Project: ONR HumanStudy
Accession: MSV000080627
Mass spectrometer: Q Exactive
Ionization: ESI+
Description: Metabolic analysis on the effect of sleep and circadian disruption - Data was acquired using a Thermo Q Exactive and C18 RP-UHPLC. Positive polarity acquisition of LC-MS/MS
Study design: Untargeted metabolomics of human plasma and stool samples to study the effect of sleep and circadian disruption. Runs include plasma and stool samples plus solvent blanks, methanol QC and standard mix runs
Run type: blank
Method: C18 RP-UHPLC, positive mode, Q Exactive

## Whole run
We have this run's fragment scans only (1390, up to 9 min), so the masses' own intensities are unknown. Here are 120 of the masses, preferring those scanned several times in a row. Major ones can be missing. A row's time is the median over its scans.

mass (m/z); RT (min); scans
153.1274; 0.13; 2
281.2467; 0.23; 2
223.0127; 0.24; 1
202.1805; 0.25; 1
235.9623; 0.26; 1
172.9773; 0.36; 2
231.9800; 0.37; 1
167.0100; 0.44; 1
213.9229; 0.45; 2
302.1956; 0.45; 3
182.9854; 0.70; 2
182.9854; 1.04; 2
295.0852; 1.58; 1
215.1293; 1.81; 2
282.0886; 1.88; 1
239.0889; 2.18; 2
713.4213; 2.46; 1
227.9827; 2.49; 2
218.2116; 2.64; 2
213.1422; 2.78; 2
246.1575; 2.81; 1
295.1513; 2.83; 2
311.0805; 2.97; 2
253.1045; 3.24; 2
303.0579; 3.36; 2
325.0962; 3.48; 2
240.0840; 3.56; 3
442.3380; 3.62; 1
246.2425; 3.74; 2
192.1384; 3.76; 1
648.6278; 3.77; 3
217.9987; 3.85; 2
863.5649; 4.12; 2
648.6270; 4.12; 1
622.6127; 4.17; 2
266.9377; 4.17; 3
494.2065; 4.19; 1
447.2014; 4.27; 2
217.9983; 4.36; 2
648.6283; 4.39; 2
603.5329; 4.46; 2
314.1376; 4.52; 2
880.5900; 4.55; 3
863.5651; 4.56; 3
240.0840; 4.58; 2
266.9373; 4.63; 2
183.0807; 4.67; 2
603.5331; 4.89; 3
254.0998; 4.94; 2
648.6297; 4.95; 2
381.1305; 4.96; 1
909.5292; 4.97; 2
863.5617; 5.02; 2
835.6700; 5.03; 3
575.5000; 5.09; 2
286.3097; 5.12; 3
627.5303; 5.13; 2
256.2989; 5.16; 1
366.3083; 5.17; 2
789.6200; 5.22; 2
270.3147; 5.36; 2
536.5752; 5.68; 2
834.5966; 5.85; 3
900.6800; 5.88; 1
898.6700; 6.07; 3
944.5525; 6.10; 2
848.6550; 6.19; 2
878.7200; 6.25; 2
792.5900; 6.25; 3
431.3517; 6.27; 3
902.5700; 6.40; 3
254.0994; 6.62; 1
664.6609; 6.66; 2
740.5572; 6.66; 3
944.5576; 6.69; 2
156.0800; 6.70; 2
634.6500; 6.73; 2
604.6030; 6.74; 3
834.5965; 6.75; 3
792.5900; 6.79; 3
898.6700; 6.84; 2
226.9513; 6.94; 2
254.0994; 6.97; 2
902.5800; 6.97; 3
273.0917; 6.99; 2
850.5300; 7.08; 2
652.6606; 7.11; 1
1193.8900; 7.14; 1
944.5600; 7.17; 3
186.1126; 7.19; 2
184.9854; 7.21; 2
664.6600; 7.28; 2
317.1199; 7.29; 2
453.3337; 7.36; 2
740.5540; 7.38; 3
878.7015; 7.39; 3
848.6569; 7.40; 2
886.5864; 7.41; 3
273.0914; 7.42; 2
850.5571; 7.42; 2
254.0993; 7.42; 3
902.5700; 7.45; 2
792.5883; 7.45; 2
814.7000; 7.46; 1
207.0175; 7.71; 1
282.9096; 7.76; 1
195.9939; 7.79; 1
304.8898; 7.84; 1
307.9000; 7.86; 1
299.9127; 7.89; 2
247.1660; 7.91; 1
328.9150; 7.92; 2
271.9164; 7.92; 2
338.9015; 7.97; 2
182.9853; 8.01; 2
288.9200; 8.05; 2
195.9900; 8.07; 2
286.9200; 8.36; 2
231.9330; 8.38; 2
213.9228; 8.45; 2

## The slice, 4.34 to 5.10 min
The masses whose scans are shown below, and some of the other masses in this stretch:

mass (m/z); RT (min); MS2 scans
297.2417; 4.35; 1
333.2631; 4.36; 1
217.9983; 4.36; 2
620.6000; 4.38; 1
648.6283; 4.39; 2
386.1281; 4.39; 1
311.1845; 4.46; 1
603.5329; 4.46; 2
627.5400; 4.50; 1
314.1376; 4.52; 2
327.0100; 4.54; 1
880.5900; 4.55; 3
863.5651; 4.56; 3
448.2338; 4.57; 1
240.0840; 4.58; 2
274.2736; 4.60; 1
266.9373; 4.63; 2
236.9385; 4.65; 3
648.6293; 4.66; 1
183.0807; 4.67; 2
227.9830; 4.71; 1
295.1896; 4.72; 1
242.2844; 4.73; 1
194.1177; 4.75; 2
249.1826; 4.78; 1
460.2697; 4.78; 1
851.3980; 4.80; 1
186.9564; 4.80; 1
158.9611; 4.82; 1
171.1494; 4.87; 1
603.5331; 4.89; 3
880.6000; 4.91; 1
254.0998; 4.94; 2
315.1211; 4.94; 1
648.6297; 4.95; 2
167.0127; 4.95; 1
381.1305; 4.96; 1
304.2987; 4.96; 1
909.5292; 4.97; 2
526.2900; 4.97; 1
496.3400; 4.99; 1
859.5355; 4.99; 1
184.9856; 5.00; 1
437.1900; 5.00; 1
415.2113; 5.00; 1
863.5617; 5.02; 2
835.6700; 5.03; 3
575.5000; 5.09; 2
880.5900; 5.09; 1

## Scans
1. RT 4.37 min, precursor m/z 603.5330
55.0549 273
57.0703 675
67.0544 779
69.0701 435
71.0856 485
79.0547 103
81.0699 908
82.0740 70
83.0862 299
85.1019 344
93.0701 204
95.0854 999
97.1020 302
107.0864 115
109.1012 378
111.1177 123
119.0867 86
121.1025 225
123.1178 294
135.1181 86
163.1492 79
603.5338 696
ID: Best ion formula, uncertain: C39H71O4+.
Peak formulas, by exact mass:
603.5338: C39H71O4+ precursor
111.1177: C8H15+
109.1012: C8H13+
107.0864: C8H11+
97.1020: C7H13+
95.0854: C7H11+
93.0701: C7H9+
85.1019: C6H13+
83.0862: C6H11+
81.0699: C6H9+
79.0547: C6H7+
71.0856: C5H11+
69.0701: C5H9+
67.0544: C5H7+
57.0703: C4H9+
55.0549: C4H7+

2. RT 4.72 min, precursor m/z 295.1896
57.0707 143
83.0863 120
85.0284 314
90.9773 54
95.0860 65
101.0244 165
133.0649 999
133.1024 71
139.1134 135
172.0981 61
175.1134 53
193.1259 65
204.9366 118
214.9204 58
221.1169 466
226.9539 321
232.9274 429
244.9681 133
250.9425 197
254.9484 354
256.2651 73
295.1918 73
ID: Composition C17H27O4+; not identified further. A better scan would help confirm this.
Peak formulas, by exact mass:
295.1918: C17H27O4+ precursor
221.1169: C13H17O3+ loss of C4H10O
133.0649: C9H9O+ loss of C8H18O3
95.0860: C7H11+
85.0284: C4H5O2+
83.0863: C6H11+
57.0707: C4H9+

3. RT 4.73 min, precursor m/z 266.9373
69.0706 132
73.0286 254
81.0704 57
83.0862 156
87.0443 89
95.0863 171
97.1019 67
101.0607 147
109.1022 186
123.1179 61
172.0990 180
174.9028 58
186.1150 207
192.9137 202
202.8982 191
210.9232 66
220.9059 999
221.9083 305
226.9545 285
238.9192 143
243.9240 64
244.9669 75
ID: Reads as inorganic or metal-containing ion. A better scan would help confirm this.

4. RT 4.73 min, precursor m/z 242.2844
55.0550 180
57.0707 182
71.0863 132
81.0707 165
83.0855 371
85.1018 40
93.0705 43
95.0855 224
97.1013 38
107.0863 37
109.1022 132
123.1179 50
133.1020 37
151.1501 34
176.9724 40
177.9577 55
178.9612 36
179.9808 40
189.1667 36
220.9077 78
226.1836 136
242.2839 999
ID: Composition C16H36N+; not identified further.

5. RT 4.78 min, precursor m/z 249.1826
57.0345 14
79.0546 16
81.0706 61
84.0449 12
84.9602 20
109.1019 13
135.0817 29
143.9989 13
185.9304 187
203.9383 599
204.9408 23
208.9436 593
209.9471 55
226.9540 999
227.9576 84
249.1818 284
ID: Reads as inorganic or metal-containing ion.

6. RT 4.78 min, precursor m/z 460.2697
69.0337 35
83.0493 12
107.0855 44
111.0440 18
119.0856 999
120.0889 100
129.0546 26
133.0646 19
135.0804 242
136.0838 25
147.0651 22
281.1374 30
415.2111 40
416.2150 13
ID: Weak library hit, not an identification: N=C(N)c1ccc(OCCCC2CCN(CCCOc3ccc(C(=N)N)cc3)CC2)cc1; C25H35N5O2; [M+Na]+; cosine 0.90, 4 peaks. By mass alone: 119.0856 C9H11+.

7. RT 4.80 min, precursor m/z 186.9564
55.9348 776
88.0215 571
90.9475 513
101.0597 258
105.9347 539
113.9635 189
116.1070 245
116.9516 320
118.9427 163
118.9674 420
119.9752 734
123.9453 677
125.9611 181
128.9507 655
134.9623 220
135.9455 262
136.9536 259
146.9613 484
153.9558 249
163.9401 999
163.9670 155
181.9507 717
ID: Reads as inorganic or metal-containing ion.

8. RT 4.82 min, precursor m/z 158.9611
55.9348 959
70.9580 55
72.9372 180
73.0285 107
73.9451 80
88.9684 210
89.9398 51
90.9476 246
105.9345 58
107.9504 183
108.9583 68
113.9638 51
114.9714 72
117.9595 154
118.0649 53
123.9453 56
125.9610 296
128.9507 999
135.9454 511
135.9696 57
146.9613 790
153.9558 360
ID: Reads as inorganic or metal-containing ion.

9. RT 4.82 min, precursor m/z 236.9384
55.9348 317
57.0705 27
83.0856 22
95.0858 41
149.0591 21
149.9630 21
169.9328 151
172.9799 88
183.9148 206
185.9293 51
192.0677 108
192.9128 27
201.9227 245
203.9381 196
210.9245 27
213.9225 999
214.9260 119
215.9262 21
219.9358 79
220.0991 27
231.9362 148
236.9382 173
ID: Reads as inorganic or metal-containing ion.

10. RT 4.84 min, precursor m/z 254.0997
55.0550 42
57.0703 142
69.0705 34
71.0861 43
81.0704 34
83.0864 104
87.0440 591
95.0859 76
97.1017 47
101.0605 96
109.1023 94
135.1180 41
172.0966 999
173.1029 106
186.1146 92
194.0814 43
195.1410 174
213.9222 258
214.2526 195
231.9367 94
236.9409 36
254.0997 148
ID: Tentatively 2-[acetyl(2-acetyloxyethyl)amino]ethyl acetate, CC(=O)OCCN(CCOC(C)=O)C(C)=O (C10H17NO5, [M+Na]+). Likely class: Carboxylic acids and derivatives.
Chance of each structure for C10H17NO5 [M+Na]+:
2-[acetyl(2-acetyloxyethyl)amino]ethyl acetate, CC(=O)OCCN(CCOC(C)=O)C(C)=O: 64%
none of these: 36%
Peak formulas, by exact mass:
254.0997: C10H17NNaO5+ precursor
194.0814: C10H12NO3+
172.0966: C8H14NO3+ loss of C2H3NaO2
101.0605: C5H9O2+ loss of C5H8NNaO3
97.1017: C7H13+ loss of C3H4NNaO5
95.0859: C7H11+ loss of C3H6NNaO5
87.0440: C4H7O2+ loss of C6H10NNaO3
83.0864: C6H11+ loss of C4H6NNaO5
71.0861: C5H11+ loss of C5H6NNaO5
57.0703: C4H9+ loss of C6H8NNaO5
55.0550: C4H7+ loss of C6H10NNaO5

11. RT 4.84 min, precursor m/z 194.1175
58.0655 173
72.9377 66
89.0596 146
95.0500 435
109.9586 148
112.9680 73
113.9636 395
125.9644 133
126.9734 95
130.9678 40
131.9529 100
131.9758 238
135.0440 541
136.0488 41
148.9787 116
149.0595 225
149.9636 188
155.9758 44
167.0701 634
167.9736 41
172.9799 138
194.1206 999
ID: Losses from the precursor: C2H7N to 149.0595, C3H9N to 135.0440. By mass alone: 95.0500 C6H7O+, 89.0596 C4H9O2+, 58.0655 C3H8N+. Often a marker: 89.0596 (polyethylene glycol unit); isomers are possible.

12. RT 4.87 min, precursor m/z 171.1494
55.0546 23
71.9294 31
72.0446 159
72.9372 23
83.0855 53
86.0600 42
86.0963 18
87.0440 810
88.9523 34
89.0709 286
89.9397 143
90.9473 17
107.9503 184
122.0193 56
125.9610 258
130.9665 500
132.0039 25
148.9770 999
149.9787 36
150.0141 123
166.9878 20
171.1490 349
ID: Best ion formula, uncertain: C9H19N2O+. Much of the strong signal is not assigned to this ion.

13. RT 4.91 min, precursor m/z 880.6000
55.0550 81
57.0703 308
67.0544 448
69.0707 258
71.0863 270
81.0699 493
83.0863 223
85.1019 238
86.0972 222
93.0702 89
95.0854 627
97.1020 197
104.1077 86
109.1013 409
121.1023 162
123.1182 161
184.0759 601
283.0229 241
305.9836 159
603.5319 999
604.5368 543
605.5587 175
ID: Best ion formula, uncertain: C49H87NO10P+. A better scan would help confirm this.
Peak formulas, by exact mass:
603.5319: C39H71O4+
184.0759: C12H10NO+
109.1013: C8H13+
104.1077: C5H14NO+
97.1020: C7H13+
95.0854: C7H11+
93.0702: C7H9+
86.0972: C5H12N+
85.1019: C6H13+
83.0863: C6H11+
81.0699: C6H9+
71.0863: C5H11+
69.0707: C5H9+
67.0544: C5H7+
57.0703: C4H9+
55.0550: C4H7+

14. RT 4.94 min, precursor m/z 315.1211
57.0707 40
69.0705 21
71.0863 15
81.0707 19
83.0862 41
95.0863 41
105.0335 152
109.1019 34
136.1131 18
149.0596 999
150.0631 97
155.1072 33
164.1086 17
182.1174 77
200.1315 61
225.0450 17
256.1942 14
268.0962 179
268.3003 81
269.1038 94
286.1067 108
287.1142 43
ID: Tentatively Diethylene glycol dibenzoate, O=C(OCCOCCOC(=O)c1ccccc1)c1ccccc1 (C18H18O5, [M+H]+). A better scan would help confirm this.
Chance of each structure for C18H18O5 [M+H]+:
Diethylene glycol dibenzoate, O=C(OCCOCCOC(=O)c1ccccc1)c1ccccc1: 55%
none of these: 45%
Peak formulas, by exact mass:
149.0596: C9H9O2+ loss of C9H10O3
105.0335: C7H5O+
95.0863: C7H11+
83.0862: C6H11+

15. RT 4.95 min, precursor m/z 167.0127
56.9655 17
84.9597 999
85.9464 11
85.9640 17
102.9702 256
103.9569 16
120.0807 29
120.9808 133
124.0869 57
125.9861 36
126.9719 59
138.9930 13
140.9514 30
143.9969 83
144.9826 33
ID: Reads as inorganic or metal-containing ion.

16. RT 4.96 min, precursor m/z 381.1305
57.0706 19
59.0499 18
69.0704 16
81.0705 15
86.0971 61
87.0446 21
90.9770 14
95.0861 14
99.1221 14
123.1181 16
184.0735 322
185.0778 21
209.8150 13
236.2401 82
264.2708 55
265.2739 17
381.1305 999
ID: Formula candidates: C17H21N2O8+, score 0.14. By mass alone: 87.0446 C4H7O2+, 86.0971 C5H12N+, 59.0499 C3H7O+, 57.0706 C4H9+.

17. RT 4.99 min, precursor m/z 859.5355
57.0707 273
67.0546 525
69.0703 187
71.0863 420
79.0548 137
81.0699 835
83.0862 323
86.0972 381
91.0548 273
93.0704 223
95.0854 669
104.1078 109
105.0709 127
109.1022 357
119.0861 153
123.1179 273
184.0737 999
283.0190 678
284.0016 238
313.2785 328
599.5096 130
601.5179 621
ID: By mass alone: 119.0861 C9H11+, 104.1078 C5H14NO+, 95.0854 C7H11+, 93.0704 C7H9+, 91.0548 C7H7+, 86.0972 C5H12N+, 83.0862 C6H11+, 81.0699 C6H9+, 79.0548 C6H7+, 71.0863 C5H11+, 69.0703 C5H9+, 67.0546 C5H7+, 57.0707 C4H9+. Often a marker: 91.0548 (benzyl or tropylium); isomers are possible.

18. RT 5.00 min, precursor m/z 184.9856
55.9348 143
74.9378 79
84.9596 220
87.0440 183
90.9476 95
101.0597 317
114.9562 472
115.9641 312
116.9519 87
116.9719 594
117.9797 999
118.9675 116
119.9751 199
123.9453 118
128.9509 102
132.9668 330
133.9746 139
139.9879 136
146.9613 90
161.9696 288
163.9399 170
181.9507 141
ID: Reads as inorganic or metal-containing ion.

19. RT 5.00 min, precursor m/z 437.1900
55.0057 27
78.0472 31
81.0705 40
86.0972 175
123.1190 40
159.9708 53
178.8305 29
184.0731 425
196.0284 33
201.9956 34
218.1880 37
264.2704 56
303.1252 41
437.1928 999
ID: By mass alone: 86.0972 C5H12N+, 81.0705 C6H9+.

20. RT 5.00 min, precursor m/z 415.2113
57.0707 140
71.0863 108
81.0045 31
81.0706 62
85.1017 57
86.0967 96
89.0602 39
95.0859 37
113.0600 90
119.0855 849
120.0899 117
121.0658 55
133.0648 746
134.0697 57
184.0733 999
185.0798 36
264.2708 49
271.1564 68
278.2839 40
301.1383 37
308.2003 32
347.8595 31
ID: By mass alone: 119.0855 C9H11+, 113.0600 C6H9O2+, 86.0967 C5H12N+, 85.1017 C6H13+, 81.0706 C6H9+, 71.0863 C5H11+, 57.0707 C4H9+.

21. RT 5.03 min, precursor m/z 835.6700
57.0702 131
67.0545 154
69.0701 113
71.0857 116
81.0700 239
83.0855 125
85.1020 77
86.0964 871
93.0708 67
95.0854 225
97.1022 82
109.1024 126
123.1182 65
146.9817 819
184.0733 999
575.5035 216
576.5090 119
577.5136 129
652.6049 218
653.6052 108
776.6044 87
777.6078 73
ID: Composition C47H93N2NaO6P+; not identified further. Likely class: Sphingolipids.
Peak formulas, by exact mass:
652.6049: C44H78NO2+
576.5090: C33H71NO4P+
146.9817: C2H5NaO4P+
95.0854: C7H11+
93.0708: C7H9+
86.0964: C5H12N+
85.1020: C6H13+
83.0855: C6H11+
81.0700: C6H9+
71.0857: C5H11+
69.0701: C5H9+
67.0545: C5H7+
57.0702: C4H9+

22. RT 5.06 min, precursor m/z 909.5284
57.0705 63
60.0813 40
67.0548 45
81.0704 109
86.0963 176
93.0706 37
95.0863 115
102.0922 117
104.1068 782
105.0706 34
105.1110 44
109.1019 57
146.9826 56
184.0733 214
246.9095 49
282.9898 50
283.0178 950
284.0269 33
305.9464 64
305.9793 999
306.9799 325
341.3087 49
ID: By mass alone: 109.1019 C8H13+, 104.1068 C5H14NO+, 102.0922 C5H12NO+, 95.0863 C7H11+, 86.0963 C5H12N+, 81.0704 C6H9+, 57.0705 C4H9+. Often a marker: 104.1068 (choline); isomers are possible.

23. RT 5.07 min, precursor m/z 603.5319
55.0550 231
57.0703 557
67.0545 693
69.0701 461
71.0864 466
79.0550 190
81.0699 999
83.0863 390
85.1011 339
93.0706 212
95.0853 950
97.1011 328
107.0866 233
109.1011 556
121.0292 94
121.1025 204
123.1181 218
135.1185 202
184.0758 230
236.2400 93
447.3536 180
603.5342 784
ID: Likely formula C39H72O5 ([M+H-H2O]+, ion C39H71O4+). Likely class: Glycerolipids.
Peak formulas, by exact mass:
603.5342: C39H71O4+ precursor
121.0292: C7H5O2+
109.1011: C8H13+
97.1011: C7H13+
95.0853: C7H11+
93.0706: C7H9+
85.1011: C6H13+
83.0863: C6H11+
81.0699: C6H9+
79.0550: C6H7+
71.0864: C5H11+
69.0701: C5H9+
67.0545: C5H7+
57.0703: C4H9+
55.0550: C4H7+

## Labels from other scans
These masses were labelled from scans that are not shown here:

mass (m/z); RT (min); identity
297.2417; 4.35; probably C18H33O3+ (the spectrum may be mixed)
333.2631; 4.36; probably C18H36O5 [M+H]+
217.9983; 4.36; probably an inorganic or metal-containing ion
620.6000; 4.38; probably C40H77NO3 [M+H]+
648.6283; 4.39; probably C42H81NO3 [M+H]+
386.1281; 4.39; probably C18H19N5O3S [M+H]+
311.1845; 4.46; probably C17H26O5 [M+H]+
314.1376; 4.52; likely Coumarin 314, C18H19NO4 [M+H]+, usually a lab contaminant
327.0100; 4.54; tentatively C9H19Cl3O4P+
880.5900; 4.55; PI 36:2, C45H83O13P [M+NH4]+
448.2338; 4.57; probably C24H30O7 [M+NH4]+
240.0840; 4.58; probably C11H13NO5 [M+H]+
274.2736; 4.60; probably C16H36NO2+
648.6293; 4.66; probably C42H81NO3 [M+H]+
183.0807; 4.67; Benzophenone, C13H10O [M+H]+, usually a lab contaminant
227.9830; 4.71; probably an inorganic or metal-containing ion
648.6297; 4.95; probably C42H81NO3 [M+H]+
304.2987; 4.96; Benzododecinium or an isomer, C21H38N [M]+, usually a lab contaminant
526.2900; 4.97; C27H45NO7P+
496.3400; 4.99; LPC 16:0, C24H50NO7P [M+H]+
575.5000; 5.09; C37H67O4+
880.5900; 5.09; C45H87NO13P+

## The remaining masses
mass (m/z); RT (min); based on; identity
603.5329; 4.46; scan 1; tentatively C39H71O4+
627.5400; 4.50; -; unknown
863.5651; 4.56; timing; probably [M+H]+ of the molecule that gives 880.5900 (PI 36:2)
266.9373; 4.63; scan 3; probably an inorganic or metal-containing ion
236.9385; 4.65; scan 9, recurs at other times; probably an inorganic or metal-containing ion (perhaps background, or a peak's tail)
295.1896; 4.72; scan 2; probably C17H27O4+
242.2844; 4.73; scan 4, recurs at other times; probably C16H36N+ (perhaps background, or a peak's tail)
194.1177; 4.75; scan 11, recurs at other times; unknown (perhaps background, or a peak's tail)
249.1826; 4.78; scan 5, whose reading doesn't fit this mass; unknown
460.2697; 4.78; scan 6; unknown
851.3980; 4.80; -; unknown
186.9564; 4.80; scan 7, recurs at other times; probably an inorganic or metal-containing ion (perhaps background, or a peak's tail)
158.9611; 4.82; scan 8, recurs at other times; probably an inorganic or metal-containing ion (perhaps background, or a peak's tail)
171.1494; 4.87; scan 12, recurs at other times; tentatively C9H19N2O+ (the spectrum may be mixed) (perhaps background, or a peak's tail)
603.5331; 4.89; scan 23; probably C39H72O5 [M+H-H2O]+
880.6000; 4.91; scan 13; tentatively C49H87NO10P+
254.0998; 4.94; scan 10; tentatively 2-[acetyl(2-acetyloxyethyl)amino]ethyl acetate, C10H17NO5 [M+Na]+, usually a lab contaminant
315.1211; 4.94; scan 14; tentatively Diethylene glycol dibenzoate, C18H18O5 [M+H]+, usually a lab contaminant
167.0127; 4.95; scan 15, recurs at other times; probably an inorganic or metal-containing ion (perhaps background, or a peak's tail)
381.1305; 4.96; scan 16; unknown
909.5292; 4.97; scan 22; unknown
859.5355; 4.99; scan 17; unknown
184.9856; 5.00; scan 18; probably an inorganic or metal-containing ion
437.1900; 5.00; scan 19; unknown
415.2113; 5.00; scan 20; unknown
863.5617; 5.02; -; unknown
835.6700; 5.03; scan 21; C47H93N2NaO6P+

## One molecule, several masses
- At 4.55 min, 2 masses probably come from one molecule, PI 36:2 (C45H83O13P): 880.5900 [M+NH4]+ and 863.5651 [M+H]+.